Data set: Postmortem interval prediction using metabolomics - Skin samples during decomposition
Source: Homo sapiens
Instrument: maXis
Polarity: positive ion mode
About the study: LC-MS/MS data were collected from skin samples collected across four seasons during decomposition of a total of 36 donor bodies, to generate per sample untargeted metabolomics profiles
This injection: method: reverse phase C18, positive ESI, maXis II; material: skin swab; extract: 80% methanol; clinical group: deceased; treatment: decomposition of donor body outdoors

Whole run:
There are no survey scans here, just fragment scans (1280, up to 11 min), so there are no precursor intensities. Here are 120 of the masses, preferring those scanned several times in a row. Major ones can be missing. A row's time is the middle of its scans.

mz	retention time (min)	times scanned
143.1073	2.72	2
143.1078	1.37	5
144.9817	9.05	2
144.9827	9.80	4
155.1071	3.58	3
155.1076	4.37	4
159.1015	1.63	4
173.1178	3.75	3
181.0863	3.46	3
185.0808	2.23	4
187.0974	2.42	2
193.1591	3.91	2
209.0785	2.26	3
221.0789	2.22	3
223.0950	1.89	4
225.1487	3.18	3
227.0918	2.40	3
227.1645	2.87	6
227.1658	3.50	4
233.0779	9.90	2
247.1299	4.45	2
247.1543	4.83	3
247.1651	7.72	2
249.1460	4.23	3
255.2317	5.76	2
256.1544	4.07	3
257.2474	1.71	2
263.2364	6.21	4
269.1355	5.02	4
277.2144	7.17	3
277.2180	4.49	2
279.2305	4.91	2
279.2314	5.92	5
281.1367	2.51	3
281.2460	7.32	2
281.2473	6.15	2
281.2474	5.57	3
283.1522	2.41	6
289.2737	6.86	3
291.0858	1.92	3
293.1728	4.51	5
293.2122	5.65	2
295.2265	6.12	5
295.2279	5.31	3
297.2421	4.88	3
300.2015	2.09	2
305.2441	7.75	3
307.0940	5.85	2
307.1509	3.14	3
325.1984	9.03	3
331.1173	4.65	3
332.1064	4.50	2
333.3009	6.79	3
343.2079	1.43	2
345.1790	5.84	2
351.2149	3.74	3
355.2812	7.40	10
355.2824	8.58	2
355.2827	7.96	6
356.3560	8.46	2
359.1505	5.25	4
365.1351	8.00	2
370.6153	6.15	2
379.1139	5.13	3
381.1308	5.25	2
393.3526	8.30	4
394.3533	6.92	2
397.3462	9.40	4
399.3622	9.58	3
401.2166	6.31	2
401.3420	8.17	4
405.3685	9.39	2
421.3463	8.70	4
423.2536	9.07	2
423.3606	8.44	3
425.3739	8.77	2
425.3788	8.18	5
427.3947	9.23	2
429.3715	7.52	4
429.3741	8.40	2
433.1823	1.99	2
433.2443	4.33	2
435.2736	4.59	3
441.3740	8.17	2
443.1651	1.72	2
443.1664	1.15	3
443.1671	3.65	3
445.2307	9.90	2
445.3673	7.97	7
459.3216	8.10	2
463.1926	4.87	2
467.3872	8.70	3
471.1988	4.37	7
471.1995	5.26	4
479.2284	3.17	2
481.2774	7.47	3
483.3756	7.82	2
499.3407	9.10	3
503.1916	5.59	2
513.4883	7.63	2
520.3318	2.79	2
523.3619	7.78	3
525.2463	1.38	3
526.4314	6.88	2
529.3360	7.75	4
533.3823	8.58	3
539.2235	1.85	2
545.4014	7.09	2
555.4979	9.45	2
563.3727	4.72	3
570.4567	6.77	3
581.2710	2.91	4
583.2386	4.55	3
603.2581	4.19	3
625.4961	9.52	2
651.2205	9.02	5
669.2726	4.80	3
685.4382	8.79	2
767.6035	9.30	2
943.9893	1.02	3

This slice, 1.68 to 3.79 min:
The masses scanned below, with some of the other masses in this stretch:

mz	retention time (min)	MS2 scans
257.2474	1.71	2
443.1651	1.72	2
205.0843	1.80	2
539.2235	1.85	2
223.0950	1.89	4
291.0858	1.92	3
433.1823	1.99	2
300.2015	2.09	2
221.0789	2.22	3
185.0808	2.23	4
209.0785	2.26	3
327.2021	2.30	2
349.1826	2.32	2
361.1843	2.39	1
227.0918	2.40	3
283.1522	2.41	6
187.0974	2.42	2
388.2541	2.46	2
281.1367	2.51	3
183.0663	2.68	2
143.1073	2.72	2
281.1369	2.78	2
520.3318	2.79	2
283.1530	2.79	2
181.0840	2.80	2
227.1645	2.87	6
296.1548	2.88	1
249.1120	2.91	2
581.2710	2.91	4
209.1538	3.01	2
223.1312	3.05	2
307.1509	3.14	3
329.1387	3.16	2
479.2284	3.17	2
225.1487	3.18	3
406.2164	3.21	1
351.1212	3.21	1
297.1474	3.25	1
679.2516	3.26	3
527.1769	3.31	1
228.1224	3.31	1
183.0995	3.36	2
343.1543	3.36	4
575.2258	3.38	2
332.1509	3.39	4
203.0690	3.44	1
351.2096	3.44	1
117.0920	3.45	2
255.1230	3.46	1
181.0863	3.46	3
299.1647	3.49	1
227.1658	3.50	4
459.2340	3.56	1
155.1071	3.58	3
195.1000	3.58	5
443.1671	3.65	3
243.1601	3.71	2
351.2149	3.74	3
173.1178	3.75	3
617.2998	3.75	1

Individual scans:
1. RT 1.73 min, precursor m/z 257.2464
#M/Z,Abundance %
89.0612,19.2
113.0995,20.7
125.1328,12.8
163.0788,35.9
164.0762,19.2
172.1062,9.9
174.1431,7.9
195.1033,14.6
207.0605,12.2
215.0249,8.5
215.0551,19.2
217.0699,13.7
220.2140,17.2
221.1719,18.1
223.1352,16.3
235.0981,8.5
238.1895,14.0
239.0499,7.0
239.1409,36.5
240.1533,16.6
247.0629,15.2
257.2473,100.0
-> Low-mass fragments fit 125.1328 C9H17+, 89.0612 C4H9O2+. Possible markers: 89.0612 (polyethylene glycol unit).

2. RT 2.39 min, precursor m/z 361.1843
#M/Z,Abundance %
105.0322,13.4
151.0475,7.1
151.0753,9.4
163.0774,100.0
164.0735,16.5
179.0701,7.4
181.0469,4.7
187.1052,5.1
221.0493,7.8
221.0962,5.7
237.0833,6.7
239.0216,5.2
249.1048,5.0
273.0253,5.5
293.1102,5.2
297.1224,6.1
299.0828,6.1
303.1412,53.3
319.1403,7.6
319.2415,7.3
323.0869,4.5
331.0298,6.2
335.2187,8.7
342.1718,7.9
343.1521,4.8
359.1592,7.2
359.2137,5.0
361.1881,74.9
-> Best ion formula, uncertain: C20H26NO5+. The selected precursor is its M+1 isotope peak.

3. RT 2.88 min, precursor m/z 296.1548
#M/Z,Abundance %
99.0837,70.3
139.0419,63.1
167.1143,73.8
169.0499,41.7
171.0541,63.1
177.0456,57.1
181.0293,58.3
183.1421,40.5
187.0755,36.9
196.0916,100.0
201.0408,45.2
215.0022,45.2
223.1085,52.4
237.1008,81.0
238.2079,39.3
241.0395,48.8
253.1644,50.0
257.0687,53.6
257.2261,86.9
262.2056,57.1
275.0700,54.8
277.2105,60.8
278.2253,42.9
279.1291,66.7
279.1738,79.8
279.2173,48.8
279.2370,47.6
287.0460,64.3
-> Mass differences fit NH3 to 279.1291, C5H7NO3 to 167.1143.

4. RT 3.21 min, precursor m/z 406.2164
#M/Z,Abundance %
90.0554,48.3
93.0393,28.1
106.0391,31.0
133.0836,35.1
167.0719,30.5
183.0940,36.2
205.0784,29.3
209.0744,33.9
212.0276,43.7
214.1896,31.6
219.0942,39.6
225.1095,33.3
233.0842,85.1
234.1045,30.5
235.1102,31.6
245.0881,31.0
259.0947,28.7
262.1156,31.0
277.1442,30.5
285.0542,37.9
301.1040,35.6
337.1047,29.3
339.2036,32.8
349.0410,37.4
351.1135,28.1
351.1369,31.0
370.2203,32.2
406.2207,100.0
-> Low-mass fragments fit 90.0554 C3H8NO2+.

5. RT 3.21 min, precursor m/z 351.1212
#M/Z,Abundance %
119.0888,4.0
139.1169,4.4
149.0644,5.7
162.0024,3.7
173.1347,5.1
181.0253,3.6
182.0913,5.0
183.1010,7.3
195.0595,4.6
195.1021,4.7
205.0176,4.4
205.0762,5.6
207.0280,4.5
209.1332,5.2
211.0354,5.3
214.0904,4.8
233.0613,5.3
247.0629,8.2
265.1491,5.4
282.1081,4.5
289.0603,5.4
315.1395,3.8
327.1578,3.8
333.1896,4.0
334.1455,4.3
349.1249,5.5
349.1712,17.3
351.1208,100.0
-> Best ion formula, uncertain: C19H20NaO5+. Another ion of the same compound would help confirm this.

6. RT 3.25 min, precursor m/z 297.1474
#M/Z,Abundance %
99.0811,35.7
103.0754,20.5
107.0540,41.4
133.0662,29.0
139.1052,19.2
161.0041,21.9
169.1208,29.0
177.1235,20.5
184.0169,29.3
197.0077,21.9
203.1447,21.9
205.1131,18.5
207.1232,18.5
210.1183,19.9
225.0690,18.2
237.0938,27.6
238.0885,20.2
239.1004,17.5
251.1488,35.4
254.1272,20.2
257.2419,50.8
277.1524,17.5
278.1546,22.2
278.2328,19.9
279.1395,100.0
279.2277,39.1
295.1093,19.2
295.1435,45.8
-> Best ion formula, uncertain: C19H21O3+. Much of the strong signal is not assigned to this ion.

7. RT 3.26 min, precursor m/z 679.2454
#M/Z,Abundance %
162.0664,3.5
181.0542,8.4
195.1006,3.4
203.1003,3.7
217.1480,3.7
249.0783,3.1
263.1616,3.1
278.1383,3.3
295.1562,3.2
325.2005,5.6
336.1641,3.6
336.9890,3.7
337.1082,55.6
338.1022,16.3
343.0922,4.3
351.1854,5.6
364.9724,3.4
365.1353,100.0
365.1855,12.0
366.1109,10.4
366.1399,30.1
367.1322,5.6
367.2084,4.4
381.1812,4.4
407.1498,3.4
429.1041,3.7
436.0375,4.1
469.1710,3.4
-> No confident match or formula.

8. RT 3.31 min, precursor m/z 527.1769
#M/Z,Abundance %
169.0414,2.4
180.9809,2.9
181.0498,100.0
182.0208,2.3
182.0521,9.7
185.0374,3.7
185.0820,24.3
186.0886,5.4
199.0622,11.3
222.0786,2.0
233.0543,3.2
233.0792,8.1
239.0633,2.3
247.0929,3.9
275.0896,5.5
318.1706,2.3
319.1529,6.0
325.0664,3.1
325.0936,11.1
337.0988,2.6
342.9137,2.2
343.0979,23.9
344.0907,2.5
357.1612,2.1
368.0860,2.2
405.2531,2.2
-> Tentatively COc1cc(C(=O)OCC2OC(Oc3cc(OC)c(OC)c(OC)c3)C(O)C(O)C2O)cc(OC)c1O or a related isomer (C24H30O13, [M+H]+). Likely class: Tannins.
Structure candidates for C24H30O13 [M+H]+, most likely first: COc1cc(C(=O)OCC2OC(Oc3cc(OC)c(OC)c(OC)c3)C(O)C(O)C2O)cc(OC)c1O (12%); COc1cc(OC)c(OC2OC(COC(=O)c3cc(OC)c(O)c(OC)c3)C(O)C(O)C2O)c(OC)c1 (in silico) (4%); none of these (84%)
Assigned peaks: 325.0936 = C15H17O8+; 319.1529 = C18H23O5+; 275.0896 = C15H15O5+; 233.0792 = C13H13O4+; 199.0622 = C9H11O5+; 185.0820 = C9H13O4+; 181.0498 = C9H9O4+

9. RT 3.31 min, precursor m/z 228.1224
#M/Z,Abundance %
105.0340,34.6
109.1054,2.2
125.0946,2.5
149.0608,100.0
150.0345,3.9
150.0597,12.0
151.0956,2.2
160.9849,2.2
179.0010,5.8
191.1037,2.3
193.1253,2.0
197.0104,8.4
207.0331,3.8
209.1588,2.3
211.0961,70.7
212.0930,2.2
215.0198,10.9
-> Likely 2-(2-Hydroxyethoxy)ethyl benzoate, O=C(OCCOCCO)c1ccccc1 (C11H14O4, [M+NH4]+). Likely class: Benzene and substituted derivatives.
Structure candidates for C11H14O4 [M+NH4]+, most likely first: 2-(2-Hydroxyethoxy)ethyl benzoate, O=C(OCCOCCO)c1ccccc1 (74%); none of these (26%)
Assigned peaks: 211.0961 = C11H15O4+; 149.0608 = C9H9O2+; 105.0340 = C7H5O+ benzoyl

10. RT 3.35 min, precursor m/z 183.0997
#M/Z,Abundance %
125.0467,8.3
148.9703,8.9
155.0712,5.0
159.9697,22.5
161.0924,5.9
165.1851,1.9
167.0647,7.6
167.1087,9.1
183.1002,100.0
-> Best ion formula, uncertain: C10H15O3+. This scan alone may not settle the call.

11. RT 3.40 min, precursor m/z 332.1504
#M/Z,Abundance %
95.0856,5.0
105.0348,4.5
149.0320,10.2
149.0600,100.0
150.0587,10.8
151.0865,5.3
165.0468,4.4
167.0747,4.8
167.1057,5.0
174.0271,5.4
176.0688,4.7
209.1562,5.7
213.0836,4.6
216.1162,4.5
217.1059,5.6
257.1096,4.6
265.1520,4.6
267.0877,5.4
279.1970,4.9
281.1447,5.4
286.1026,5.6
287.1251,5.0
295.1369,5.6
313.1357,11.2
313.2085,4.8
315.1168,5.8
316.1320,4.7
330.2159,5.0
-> Best ion formula, uncertain: C18H22NO5+. This scan alone may not settle the call.
Assigned peaks: 287.1251 = C17H19O4+; 217.1059 = C10H17O5+; 167.1057 = C10H15O2+; 149.0600 = C9H9O2+; 105.0348 = C7H5O+; 95.0856 = C7H11+

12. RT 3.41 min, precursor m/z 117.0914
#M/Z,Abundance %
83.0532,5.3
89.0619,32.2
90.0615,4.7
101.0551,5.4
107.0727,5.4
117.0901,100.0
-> The ion is C6H13O2+. This scan alone may not settle the call.

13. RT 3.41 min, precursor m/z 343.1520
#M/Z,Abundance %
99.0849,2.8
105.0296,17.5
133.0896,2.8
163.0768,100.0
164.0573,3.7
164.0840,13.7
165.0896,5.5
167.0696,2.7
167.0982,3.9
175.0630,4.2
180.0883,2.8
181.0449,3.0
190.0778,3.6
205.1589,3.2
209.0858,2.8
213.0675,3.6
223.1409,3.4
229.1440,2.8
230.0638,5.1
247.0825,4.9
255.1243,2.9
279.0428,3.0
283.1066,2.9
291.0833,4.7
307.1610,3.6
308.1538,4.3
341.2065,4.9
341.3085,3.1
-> [M+H]+ of C20H22O5; best candidate, uncertain: Di(propylene glycol) dibenzoate, CC(COCC(C)OC(=O)c1ccccc1)OC(=O)c1ccccc1.
Structure candidates for C20H22O5 [M+H]+, most likely first: Di(propylene glycol) dibenzoate, CC(COCC(C)OC(=O)c1ccccc1)OC(=O)c1ccccc1 (53%); 2-(2-benzoyloxypropoxy)propyl benzoate, CC(COC(=O)c1ccccc1)OCC(C)OC(=O)c1ccccc1 (6%); none of these (41%)
Assigned peaks: 163.0768 = C10H11O2+

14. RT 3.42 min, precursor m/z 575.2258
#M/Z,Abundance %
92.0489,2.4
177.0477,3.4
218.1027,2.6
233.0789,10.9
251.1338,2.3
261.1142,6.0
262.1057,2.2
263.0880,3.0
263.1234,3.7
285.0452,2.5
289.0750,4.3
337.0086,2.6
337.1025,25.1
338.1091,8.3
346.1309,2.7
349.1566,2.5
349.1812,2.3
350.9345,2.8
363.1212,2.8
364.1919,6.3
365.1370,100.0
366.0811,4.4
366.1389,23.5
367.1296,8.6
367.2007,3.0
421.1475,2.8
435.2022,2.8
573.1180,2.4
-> Likely formula C31H36O9 ([M+Na]+, ion C31H36NaO9+). This scan alone may not settle the call.
Assigned peaks: 367.1296 = C23H20NaO3+; 337.1025 = C18H18NaO5+; 261.1142 = C15H17O4+

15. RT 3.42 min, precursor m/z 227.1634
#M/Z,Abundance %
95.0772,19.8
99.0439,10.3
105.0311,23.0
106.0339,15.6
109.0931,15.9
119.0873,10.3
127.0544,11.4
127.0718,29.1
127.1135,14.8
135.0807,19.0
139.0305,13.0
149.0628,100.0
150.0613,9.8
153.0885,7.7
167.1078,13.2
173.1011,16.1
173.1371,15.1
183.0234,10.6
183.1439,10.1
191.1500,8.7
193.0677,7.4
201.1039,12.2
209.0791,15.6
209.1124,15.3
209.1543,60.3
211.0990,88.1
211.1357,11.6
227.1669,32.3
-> Best ion formula, uncertain: C13H23O3+. This scan alone may not settle the call. Much of the strong signal is not assigned to this ion.

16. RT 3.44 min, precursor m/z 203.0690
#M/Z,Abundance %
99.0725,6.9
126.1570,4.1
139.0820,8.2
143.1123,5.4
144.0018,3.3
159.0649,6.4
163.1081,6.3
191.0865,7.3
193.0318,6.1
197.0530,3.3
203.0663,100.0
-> Best ion formula, uncertain: C10H12NaO3+. Another ion of the same compound would help confirm this.

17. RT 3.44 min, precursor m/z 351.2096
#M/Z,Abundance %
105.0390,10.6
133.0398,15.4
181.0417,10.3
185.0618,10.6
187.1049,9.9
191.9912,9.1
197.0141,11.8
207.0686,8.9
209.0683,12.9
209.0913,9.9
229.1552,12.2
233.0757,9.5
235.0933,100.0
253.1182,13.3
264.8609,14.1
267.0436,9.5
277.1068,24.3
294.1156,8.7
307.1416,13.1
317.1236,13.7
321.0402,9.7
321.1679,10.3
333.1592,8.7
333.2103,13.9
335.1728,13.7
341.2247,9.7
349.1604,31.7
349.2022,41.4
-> Best ion formula, uncertain: C18H32NaO5+. Another ion of the same compound would help confirm this.

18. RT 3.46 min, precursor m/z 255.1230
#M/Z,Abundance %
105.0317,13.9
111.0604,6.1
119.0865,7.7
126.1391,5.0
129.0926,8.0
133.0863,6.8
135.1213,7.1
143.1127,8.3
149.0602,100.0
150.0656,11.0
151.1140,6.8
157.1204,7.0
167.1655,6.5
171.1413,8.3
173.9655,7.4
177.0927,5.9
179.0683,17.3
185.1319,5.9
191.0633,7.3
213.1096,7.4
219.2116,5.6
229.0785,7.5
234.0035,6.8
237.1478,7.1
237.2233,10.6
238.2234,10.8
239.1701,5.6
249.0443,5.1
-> Best ion formula, uncertain: C13H19O5+. This scan alone may not settle the call.
Assigned peaks: 177.0927 = C11H13O2+; 149.0602 = C9H9O2+; 133.0863 = C6H13O3+; 129.0926 = C7H13O2+; 119.0865 = C9H11+

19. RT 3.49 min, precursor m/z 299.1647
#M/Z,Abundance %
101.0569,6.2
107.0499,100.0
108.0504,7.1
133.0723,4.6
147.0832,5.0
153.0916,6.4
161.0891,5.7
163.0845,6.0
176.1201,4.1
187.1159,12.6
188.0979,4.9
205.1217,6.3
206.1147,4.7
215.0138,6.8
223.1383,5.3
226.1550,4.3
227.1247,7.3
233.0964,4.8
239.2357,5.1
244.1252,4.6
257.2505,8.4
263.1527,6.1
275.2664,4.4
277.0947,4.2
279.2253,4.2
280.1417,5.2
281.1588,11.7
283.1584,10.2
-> Likely formula C19H22O3 ([M+H]+, ion C19H23O3+).
Assigned peaks: 233.0964 = C17H13O+; 205.1217 = C13H17O2+; 153.0916 = C9H13O2+; 107.0499 = C7H7O+

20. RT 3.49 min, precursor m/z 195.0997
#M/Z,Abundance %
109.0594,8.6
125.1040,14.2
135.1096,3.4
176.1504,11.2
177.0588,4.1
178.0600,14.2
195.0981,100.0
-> Best ion formula, uncertain: C9H16NaO3+. Another ion of the same compound would help confirm this.

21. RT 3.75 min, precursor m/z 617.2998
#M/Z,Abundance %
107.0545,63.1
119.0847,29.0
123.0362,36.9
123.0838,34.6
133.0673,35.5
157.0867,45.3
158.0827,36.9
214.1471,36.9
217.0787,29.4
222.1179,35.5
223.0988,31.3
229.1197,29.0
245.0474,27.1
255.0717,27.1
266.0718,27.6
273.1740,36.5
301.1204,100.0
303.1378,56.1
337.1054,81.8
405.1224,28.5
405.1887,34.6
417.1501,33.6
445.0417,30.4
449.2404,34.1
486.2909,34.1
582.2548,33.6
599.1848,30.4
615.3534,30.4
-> Best ion formula, uncertain: C33H45O11+. This scan alone may not settle the call.
Assigned peaks: 449.2404 = C21H37O10+; 417.1501 = C22H25O8+; 405.1887 = C22H29O7+; 405.1224 = C20H21O9+; 337.1054 = C20H17O5+; 303.1378 = C21H19O2+; 301.1204 = C21H17O2+; 255.0717 = C8H15O9+; 245.0474 = C13H9O5+; 223.0988 = C12H15O4+; 157.0867 = C8H13O3+; 119.0847 = C9H11+

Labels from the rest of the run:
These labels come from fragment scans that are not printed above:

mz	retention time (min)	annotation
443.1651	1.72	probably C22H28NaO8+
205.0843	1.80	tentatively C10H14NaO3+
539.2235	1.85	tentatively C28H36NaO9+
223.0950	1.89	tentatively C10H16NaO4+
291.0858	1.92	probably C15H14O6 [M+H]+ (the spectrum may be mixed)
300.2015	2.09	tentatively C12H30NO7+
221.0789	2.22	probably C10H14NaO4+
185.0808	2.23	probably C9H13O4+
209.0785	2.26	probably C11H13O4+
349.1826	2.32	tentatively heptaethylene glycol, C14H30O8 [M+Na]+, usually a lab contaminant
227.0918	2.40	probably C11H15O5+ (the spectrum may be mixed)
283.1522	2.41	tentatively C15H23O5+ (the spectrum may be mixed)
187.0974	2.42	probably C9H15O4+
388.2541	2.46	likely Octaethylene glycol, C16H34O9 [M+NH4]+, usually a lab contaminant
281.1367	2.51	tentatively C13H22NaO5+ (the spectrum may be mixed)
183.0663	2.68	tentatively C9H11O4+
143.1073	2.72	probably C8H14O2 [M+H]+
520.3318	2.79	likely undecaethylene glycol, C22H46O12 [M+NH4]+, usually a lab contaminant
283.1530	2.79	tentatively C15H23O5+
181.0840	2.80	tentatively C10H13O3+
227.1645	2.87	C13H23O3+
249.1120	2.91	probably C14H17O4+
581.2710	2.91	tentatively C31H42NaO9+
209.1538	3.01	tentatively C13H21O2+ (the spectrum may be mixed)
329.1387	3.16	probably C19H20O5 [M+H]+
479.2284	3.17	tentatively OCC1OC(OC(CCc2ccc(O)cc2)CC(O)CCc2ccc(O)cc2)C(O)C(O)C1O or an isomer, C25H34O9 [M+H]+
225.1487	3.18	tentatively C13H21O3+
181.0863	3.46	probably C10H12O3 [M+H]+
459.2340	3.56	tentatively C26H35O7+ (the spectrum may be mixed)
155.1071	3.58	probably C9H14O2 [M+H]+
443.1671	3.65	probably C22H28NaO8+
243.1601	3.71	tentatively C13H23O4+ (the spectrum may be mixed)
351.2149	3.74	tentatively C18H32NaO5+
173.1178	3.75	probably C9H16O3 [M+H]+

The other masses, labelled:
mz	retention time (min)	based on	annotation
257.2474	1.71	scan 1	unknown
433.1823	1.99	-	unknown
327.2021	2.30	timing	probably [M+H]+ of the molecule that gives 349.1826 (tentatively heptaethylene glycol), usually a lab contaminant
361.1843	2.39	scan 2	perhaps an isotope peak of C20H26NO5+
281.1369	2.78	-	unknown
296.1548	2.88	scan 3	unknown
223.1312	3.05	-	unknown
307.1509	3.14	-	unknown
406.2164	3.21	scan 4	unknown
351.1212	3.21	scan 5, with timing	probably [M+Na]+ of the molecule that gives 329.1387 (C19H20O5)
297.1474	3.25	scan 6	tentatively C19H21O3+ (the spectrum may be mixed)
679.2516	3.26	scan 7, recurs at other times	unknown (perhaps background, or a peak's tail)
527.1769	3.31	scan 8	tentatively COc1cc(C(=O)OCC2OC(Oc3cc(OC)c(OC)c(OC)c3)C(O)C(O)C2O)cc(OC)c1O or an isomer, C24H30O13 [M+H]+
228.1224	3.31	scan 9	likely 2-(2-Hydroxyethoxy)ethyl benzoate, C11H14O4 [M+NH4]+, usually a lab contaminant
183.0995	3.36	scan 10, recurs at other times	tentatively C10H15O3+ (perhaps background, or a peak's tail)
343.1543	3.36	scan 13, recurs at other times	tentatively Di(propylene glycol) dibenzoate, C20H22O5 [M+H]+, usually a lab contaminant (perhaps background, or a peak's tail)
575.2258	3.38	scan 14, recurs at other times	probably C31H36O9 [M+Na]+ (perhaps background, or a peak's tail)
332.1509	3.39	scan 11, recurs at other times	tentatively C18H22NO5+ (perhaps background, or a peak's tail)
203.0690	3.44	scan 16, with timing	probably [M+Na]+ of the molecule that gives 181.0863 (C10H12O3)
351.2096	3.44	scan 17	tentatively C18H32NaO5+
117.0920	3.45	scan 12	probably C6H13O2+
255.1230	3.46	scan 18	tentatively C13H19O5+
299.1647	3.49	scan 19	probably C19H22O3 [M+H]+
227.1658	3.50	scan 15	tentatively C13H23O3+ (the spectrum may be mixed)
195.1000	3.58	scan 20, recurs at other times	tentatively C9H16NaO3+ (perhaps background, or a peak's tail)
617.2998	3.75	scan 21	tentatively C33H45O11+

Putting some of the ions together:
- At 2.32 min, 2 masses probably come from one molecule, tentatively heptaethylene glycol (C14H30O8), usually a lab contaminant: 349.1826 [M+Na]+ and 327.2021 [M+H]+.
- At 3.16 min, 2 masses probably come from one molecule, C19H20O5: 329.1387 [M+H]+ and 351.1212 [M+Na]+.
- At 3.46 min, 2 masses probably come from one molecule, C10H12O3: 181.0863 [M+H]+ and 203.0690 [M+Na]+.